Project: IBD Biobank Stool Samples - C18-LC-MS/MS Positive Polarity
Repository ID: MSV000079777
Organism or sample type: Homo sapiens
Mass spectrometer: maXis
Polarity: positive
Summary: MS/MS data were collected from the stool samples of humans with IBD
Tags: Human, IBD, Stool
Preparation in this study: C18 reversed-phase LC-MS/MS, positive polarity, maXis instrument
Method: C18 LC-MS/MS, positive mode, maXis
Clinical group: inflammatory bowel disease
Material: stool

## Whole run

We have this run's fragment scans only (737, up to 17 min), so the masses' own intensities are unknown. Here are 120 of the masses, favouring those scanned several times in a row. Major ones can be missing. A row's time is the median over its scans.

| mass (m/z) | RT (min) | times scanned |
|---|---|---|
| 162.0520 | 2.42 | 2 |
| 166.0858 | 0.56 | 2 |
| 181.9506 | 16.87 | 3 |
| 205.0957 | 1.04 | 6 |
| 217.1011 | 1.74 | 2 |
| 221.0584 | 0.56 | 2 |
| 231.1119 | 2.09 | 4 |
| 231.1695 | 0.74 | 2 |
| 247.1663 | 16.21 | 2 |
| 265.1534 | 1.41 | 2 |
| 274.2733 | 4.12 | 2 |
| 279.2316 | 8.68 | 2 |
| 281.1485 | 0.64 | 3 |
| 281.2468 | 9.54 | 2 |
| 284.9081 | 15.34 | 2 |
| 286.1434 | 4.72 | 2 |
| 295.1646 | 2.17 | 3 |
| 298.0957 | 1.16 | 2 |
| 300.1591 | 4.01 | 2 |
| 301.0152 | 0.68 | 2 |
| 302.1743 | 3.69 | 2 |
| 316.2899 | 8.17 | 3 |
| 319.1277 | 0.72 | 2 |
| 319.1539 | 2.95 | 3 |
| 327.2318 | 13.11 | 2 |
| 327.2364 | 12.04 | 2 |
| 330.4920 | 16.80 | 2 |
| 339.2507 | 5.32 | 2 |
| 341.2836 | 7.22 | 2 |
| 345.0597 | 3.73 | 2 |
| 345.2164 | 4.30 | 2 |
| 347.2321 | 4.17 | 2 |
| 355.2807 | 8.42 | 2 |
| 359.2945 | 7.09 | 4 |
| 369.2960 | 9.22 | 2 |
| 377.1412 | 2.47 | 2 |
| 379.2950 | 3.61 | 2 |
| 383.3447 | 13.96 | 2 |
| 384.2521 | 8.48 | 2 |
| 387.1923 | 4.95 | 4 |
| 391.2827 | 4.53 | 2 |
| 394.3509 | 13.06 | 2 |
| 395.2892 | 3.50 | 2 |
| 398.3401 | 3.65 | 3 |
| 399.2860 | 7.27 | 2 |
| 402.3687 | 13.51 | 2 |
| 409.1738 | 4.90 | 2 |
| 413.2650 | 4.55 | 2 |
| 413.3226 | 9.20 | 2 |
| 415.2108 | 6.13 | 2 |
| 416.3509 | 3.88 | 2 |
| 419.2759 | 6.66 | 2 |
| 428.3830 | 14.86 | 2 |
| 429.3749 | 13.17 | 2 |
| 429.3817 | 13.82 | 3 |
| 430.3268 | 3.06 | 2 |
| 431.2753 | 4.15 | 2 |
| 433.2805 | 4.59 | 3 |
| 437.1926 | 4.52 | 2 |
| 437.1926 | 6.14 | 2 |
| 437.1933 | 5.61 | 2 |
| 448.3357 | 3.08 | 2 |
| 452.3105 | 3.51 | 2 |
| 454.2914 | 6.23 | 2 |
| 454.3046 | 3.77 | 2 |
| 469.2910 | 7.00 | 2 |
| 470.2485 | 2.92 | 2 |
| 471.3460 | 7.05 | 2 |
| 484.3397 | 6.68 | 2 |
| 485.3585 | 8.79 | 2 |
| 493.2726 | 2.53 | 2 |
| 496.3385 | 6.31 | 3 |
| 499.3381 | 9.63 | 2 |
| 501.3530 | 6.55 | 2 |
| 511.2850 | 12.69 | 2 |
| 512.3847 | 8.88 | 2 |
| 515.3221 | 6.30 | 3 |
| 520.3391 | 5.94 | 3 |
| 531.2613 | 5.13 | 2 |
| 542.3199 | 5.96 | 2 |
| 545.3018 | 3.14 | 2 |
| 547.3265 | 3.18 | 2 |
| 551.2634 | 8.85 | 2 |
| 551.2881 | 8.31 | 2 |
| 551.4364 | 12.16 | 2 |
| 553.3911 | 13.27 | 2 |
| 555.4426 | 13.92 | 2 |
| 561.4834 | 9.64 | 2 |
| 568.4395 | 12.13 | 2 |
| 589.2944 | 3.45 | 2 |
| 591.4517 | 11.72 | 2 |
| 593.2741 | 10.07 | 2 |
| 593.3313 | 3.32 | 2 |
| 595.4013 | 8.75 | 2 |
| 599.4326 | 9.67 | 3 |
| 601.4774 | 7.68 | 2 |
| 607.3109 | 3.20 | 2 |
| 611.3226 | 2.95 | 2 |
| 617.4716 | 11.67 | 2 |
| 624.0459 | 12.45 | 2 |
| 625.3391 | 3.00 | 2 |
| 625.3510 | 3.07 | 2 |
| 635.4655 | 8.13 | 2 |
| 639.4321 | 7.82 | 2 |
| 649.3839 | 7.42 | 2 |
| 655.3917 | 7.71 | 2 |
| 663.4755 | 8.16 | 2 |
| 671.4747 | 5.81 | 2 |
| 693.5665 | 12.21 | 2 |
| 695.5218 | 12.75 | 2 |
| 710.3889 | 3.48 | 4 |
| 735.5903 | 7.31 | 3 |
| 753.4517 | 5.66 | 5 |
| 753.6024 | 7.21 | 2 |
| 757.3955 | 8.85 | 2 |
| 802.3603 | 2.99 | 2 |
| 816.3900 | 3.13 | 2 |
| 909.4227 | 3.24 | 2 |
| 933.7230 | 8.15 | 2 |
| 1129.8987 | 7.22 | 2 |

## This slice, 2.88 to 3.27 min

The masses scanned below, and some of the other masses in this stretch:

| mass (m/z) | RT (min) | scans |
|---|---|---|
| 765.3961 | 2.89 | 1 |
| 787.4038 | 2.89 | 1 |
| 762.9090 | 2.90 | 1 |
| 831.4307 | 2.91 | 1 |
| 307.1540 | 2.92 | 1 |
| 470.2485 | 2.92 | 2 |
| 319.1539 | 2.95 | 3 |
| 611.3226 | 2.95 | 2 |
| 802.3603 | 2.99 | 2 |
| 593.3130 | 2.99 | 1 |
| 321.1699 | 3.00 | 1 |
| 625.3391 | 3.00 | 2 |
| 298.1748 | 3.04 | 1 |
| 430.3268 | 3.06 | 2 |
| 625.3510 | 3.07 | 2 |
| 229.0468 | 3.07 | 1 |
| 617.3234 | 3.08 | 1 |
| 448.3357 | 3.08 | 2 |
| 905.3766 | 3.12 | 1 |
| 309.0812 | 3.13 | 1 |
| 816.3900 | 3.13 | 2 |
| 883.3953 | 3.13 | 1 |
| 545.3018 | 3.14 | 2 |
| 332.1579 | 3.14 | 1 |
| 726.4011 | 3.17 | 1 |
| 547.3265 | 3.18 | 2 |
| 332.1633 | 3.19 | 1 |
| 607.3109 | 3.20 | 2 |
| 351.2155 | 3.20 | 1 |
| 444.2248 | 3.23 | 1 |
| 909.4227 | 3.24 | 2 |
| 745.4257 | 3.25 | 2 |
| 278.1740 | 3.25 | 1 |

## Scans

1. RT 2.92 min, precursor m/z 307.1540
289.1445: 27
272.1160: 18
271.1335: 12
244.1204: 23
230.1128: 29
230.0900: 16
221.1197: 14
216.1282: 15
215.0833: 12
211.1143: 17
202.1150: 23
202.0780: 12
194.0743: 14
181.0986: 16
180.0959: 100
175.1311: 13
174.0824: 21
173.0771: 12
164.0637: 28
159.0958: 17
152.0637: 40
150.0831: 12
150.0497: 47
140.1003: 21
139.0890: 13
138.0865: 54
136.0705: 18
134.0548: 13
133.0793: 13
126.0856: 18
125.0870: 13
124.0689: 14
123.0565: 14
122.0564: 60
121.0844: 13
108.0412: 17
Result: Best ion formula, uncertain: C17H23O5+. This spectrum alone may not be enough to confirm it. Much of the strong signal is not assigned to this ion.

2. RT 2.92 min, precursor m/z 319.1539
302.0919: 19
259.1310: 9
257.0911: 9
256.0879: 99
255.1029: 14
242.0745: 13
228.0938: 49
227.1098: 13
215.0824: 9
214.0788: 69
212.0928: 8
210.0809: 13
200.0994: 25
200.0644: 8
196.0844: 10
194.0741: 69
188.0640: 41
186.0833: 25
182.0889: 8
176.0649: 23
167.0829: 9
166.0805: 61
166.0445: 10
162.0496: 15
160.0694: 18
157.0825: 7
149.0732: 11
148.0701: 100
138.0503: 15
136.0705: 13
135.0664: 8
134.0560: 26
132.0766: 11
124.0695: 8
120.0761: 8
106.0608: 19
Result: Best ion formula, uncertain: C18H23O5+. This spectrum alone may not be enough to confirm it. Much of the strong signal is not assigned to this ion.

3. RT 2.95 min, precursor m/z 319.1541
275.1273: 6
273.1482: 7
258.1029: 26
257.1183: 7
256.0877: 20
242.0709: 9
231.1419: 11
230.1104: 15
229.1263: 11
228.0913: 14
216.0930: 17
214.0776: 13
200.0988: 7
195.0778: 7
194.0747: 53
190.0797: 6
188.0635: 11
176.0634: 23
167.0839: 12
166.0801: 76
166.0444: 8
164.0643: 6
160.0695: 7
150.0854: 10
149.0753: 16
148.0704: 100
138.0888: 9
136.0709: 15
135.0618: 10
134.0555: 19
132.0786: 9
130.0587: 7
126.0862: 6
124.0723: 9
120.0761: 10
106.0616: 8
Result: Best ion formula, uncertain: C18H23O5+. This spectrum alone may not be enough to confirm it. Much of the strong signal is not assigned to this ion.

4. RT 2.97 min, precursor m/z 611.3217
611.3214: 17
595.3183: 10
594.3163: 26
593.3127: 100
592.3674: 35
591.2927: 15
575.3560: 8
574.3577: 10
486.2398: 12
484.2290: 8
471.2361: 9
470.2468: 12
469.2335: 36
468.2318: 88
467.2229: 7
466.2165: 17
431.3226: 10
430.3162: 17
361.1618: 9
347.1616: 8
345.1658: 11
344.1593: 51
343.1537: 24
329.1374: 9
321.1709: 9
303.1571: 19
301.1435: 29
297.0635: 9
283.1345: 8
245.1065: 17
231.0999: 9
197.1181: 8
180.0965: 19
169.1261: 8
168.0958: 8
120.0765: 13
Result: Precursor loses H2O to 593.3127. Formula candidates: C36H43N4O5+ 0.14.

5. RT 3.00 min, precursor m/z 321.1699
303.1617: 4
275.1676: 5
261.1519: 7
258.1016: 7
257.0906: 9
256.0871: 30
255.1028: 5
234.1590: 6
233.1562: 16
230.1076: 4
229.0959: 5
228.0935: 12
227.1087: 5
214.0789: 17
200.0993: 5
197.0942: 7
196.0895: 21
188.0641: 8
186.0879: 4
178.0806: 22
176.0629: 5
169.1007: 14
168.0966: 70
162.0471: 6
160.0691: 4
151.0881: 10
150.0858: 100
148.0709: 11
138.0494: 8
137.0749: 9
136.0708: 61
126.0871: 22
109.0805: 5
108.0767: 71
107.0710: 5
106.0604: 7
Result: Best ion formula, uncertain: C18H25O5+. This spectrum alone may not be enough to confirm it. Much of the strong signal is not assigned to this ion.

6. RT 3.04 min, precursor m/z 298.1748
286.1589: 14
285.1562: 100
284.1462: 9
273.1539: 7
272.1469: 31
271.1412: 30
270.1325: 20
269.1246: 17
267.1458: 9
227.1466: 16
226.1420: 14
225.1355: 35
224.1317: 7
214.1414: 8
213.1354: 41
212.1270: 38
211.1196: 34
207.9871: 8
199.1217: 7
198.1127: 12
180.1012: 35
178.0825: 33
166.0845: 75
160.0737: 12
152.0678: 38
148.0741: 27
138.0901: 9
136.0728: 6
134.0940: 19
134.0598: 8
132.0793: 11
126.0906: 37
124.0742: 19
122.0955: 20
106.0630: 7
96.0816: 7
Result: Low-mass fragments fit 96.0816 C6H10N+.

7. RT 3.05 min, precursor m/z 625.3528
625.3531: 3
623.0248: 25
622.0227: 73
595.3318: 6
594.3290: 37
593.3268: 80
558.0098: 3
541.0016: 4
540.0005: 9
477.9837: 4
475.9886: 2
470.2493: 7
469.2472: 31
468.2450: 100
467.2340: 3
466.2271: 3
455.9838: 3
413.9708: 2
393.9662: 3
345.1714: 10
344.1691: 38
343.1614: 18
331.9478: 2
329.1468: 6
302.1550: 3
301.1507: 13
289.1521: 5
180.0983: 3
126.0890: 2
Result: C34H49N4O7+; most likely C34H48N4O7 as [M+H]+. No structure assigned.

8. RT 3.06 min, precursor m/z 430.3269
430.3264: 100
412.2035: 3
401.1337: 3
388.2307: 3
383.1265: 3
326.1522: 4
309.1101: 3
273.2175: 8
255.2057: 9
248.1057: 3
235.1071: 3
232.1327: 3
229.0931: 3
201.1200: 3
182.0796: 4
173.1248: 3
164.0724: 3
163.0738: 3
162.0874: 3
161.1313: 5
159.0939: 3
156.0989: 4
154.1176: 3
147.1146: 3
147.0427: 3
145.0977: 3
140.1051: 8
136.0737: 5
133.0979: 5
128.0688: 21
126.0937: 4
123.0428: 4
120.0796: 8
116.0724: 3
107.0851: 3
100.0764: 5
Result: Low-mass fragments fit 107.0851 C8H11+, 100.0764 C5H10NO+.

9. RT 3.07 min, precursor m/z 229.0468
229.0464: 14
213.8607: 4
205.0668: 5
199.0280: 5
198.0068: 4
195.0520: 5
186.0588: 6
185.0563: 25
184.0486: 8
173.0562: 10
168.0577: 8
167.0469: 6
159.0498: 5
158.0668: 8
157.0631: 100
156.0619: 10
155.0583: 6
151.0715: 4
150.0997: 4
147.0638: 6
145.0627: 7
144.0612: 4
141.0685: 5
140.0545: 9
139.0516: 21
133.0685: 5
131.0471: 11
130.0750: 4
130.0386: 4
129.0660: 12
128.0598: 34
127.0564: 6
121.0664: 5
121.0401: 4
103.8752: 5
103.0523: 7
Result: Precursor loses CO2 to 185.0563. Formula candidates: C11H10NaO4+ 0.14.

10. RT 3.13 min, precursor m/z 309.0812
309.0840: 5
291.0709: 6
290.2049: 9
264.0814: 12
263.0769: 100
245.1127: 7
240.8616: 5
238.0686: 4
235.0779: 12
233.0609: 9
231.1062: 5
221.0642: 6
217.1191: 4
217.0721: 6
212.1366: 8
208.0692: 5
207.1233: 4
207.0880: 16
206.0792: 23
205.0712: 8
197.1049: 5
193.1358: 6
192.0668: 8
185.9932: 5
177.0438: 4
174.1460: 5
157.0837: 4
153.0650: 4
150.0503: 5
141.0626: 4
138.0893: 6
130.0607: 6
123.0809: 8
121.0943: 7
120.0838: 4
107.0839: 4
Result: Precursor loses CH2O2 to 263.0769. Low-mass fragments fit 123.0809 C8H11O+. Formula candidates: C12H13N4O6+ 0.12.

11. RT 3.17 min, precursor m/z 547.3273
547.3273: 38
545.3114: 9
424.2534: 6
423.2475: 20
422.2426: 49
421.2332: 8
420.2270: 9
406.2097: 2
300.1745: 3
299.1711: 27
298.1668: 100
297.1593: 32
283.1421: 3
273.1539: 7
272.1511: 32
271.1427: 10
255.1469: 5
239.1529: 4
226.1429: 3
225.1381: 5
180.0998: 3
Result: Best ion formula, uncertain: C32H43N4O4+. A better scan would help confirm this. (p = 0.73).
Peak assignments: 225.1381: C15H17N2+; 255.1469: C16H19N2O+; 271.1427: C16H19N2O2+; 272.1511: C16H20N2O2+•; 297.1593: C18H21N2O2+; 298.1668: C18H22N2O2+•; 420.2270: C25H30N3O3+; 421.2332: C27H33O4+; 422.2426: C25H32N3O3+; 547.3273: C32H43N4O4+ precursor

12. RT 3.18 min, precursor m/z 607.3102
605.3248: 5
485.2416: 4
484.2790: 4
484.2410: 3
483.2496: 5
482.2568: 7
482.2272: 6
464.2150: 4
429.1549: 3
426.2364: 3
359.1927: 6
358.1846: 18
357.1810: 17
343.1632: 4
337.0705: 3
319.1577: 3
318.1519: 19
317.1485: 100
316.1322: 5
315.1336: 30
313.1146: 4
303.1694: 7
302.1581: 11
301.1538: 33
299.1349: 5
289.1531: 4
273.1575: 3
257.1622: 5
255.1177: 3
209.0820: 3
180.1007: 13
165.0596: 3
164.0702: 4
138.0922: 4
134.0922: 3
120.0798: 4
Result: C33H43N4O7+; most likely C33H42N4O7 as [M+H]+. No structure assigned. (p = 0.94). Class: Tetrapyrroles and derivatives.
Candidates for C33H42N4O7 [M+H]+, with the chance of each: C=CC1=C(C)C(Cc2[nH]c(Cc3[nH]c(C=C4NC(=O)C(C)C4CC)c(C)c3CCC(=O)O)c(CC(O)C(=O)O)c2C)NC1=O 0.08; C=CC1=C(C)C(Cc2[nH]c(Cc3[nH]c(C=C4NC(=O)C(C)C4CCO)c(C)c3CCC(=O)O)c(CCC(=O)O)c2C)NC1=O 0.04; C=CC1=C(C)C(Cc2[nH]c(Cc3[nH]c(C=C4NC(=O)C(C)C4C(C)O)c(C)c3CCC(=O)O)c(CCC(=O)O)c2C)NC1=O 0.04; CC=C1C(=O)NC(Cc2[nH]c(Cc3[nH]c(C=C4NC(=O)C(C)C4CC)c(C)c3CCC(=O)O)c(CCC(=O)O)c2C)C1=CO 0.03; other 0.81
Peak assignments: 180.1007: C10H14NO2+; 299.1349: C12H19N4O5+; 301.1538: C17H21N2O3+; 303.1694: C17H23N2O3+; 315.1336: C17H19N2O4+; 316.1322: C21H18NO2+; 317.1485: C17H21N2O4+; 357.1810: C20H25N2O4+; 358.1846: C17H28NO7+; 359.1927: C15H27N4O6+; 464.2150: C26H30N3O5+; 482.2272: C26H32N3O6+

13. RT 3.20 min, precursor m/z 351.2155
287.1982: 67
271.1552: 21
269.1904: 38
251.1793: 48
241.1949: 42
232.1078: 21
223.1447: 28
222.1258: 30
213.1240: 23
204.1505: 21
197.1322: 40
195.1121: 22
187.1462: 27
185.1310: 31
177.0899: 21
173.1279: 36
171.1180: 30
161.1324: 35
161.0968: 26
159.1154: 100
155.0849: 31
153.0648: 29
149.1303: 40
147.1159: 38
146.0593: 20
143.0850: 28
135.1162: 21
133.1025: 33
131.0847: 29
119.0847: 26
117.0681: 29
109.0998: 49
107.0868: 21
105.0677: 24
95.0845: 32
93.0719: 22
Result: C20H31O5+; most likely C20H30O5 as [M+H]+. No structure assigned. (p = 0.92).
Candidates for C20H30O5 [M+H]+, with the chance of each: CC12CCC3C4(C)CCCC(C)(C(=O)O)C4CC(O)C3(C1)C(O)C2=O 0.10; CC1C2=CC(=O)OC2(O)CC2C1C(O)CC1C(C)(CO)CCCC21C 0.08; other 0.82
Peak assignments: 95.0845: C7H11+; 109.0998: C8H13+; 119.0847: C9H11+; 131.0847: C10H11+; 135.1162: C10H15+; 143.0850: C11H11+; 147.1159: C11H15+; 155.0849: C12H11+; 159.1154: C12H15+; 161.0968: C11H13O+; 161.1324: C12H17+; 177.0899: C11H13O2+; 185.1310: C14H17+; 204.1505: C14H20O+•; 222.1258: C13H18O3+•; 232.1078: C14H16O3+•; 241.1949: C18H25+; 251.1793: C19H23+; 269.1904: C19H25O+; 271.1552: C14H23O5+ (C6H8 lost); 287.1982: C19H27O2+ (CH2O2 + H2O lost)

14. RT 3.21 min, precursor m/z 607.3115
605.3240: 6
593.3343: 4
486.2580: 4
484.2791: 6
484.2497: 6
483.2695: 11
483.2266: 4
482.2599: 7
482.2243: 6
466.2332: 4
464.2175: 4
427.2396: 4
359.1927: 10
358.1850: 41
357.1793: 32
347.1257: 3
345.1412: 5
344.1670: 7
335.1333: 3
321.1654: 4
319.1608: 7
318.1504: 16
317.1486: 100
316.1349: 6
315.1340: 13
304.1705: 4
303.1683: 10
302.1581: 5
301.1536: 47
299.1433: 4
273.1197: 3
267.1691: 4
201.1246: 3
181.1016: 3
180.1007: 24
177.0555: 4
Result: C33H43N4O7+; most likely C33H42N4O7 as [M+H]+. No structure assigned. (p = 0.92). Class: Tetrapyrroles and derivatives. A better scan would help confirm this.
Candidates for C33H42N4O7 [M+H]+, with the chance of each: C=CC1=C(C)C(Cc2[nH]c(Cc3[nH]c(C=C4NC(=O)C(C)C4CC)c(C)c3CCC(=O)O)c(CC(O)C(=O)O)c2C)NC1=O 0.07; C=CC1=C(C)C(Cc2[nH]c(Cc3[nH]c(C=C4NC(=O)C(C)C4CCO)c(C)c3CCC(=O)O)c(CCC(=O)O)c2C)NC1=O 0.03; C=CC1=C(C)C(Cc2[nH]c(Cc3[nH]c(C=C4NC(=O)C(C)C4C(C)O)c(C)c3CCC(=O)O)c(CCC(=O)O)c2C)NC1=O 0.03; CC=C1C(=O)NC(Cc2[nH]c(Cc3[nH]c(C=C4NC(=O)C(C)C4CC)c(C)c3CCC(=O)O)c(CCC(=O)O)c2C)C1=CO 0.03; other 0.84
Peak assignments: 180.1007: C10H14NO2+; 301.1536: C17H21N2O3+; 303.1683: C17H23N2O3+; 315.1340: C17H19N2O4+; 317.1486: C17H21N2O4+; 319.1608: C12H23N4O6+; 357.1793: C20H25N2O4+; 358.1850: C17H28NO7+; 359.1927: C15H27N4O6+; 482.2243: C26H32N3O6+; 483.2695: C29H39O6+; 484.2497: C31H34NO4+; 484.2791: C27H38N3O5+

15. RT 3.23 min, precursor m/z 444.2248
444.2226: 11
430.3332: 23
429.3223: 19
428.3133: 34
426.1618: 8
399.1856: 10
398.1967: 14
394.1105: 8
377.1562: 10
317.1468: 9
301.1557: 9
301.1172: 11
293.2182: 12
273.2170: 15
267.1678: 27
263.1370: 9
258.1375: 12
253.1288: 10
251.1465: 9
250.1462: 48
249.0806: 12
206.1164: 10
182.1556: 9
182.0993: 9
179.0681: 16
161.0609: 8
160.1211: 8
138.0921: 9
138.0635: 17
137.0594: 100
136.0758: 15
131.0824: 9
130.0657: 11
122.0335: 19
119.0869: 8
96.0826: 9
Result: Low-mass fragments fit 138.0921 C8H12NO+, 130.0657 C9H8N+.

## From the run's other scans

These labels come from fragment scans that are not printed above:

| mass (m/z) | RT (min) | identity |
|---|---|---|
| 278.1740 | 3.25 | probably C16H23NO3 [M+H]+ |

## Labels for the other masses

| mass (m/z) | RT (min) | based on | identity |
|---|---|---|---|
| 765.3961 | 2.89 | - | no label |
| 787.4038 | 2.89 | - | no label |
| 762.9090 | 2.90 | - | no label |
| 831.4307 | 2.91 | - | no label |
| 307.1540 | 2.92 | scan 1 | tentatively C17H23O5+ (the spectrum may be mixed) |
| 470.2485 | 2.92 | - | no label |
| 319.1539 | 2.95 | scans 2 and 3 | tentatively C18H23O5+ (the spectrum may be mixed) |
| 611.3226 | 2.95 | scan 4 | no label |
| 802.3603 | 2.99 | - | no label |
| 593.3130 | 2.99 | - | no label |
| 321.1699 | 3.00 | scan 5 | tentatively C18H25O5+ (the spectrum may be mixed) |
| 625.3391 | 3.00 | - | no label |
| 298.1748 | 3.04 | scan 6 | no label |
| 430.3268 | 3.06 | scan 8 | no label |
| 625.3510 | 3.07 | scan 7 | probably C34H48N4O7 [M+H]+ |
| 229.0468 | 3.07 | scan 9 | no label |
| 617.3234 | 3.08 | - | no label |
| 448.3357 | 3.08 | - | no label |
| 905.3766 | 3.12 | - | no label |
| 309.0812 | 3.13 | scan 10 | no label |
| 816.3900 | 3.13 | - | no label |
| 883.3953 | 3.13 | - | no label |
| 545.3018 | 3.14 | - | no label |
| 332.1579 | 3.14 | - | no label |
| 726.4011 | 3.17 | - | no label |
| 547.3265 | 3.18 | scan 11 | tentatively C32H43N4O4+ |
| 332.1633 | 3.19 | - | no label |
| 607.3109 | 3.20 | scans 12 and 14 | probably C33H42N4O7 [M+H]+ |
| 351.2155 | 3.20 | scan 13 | probably C20H30O5 [M+H]+ |
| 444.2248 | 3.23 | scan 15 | no label |
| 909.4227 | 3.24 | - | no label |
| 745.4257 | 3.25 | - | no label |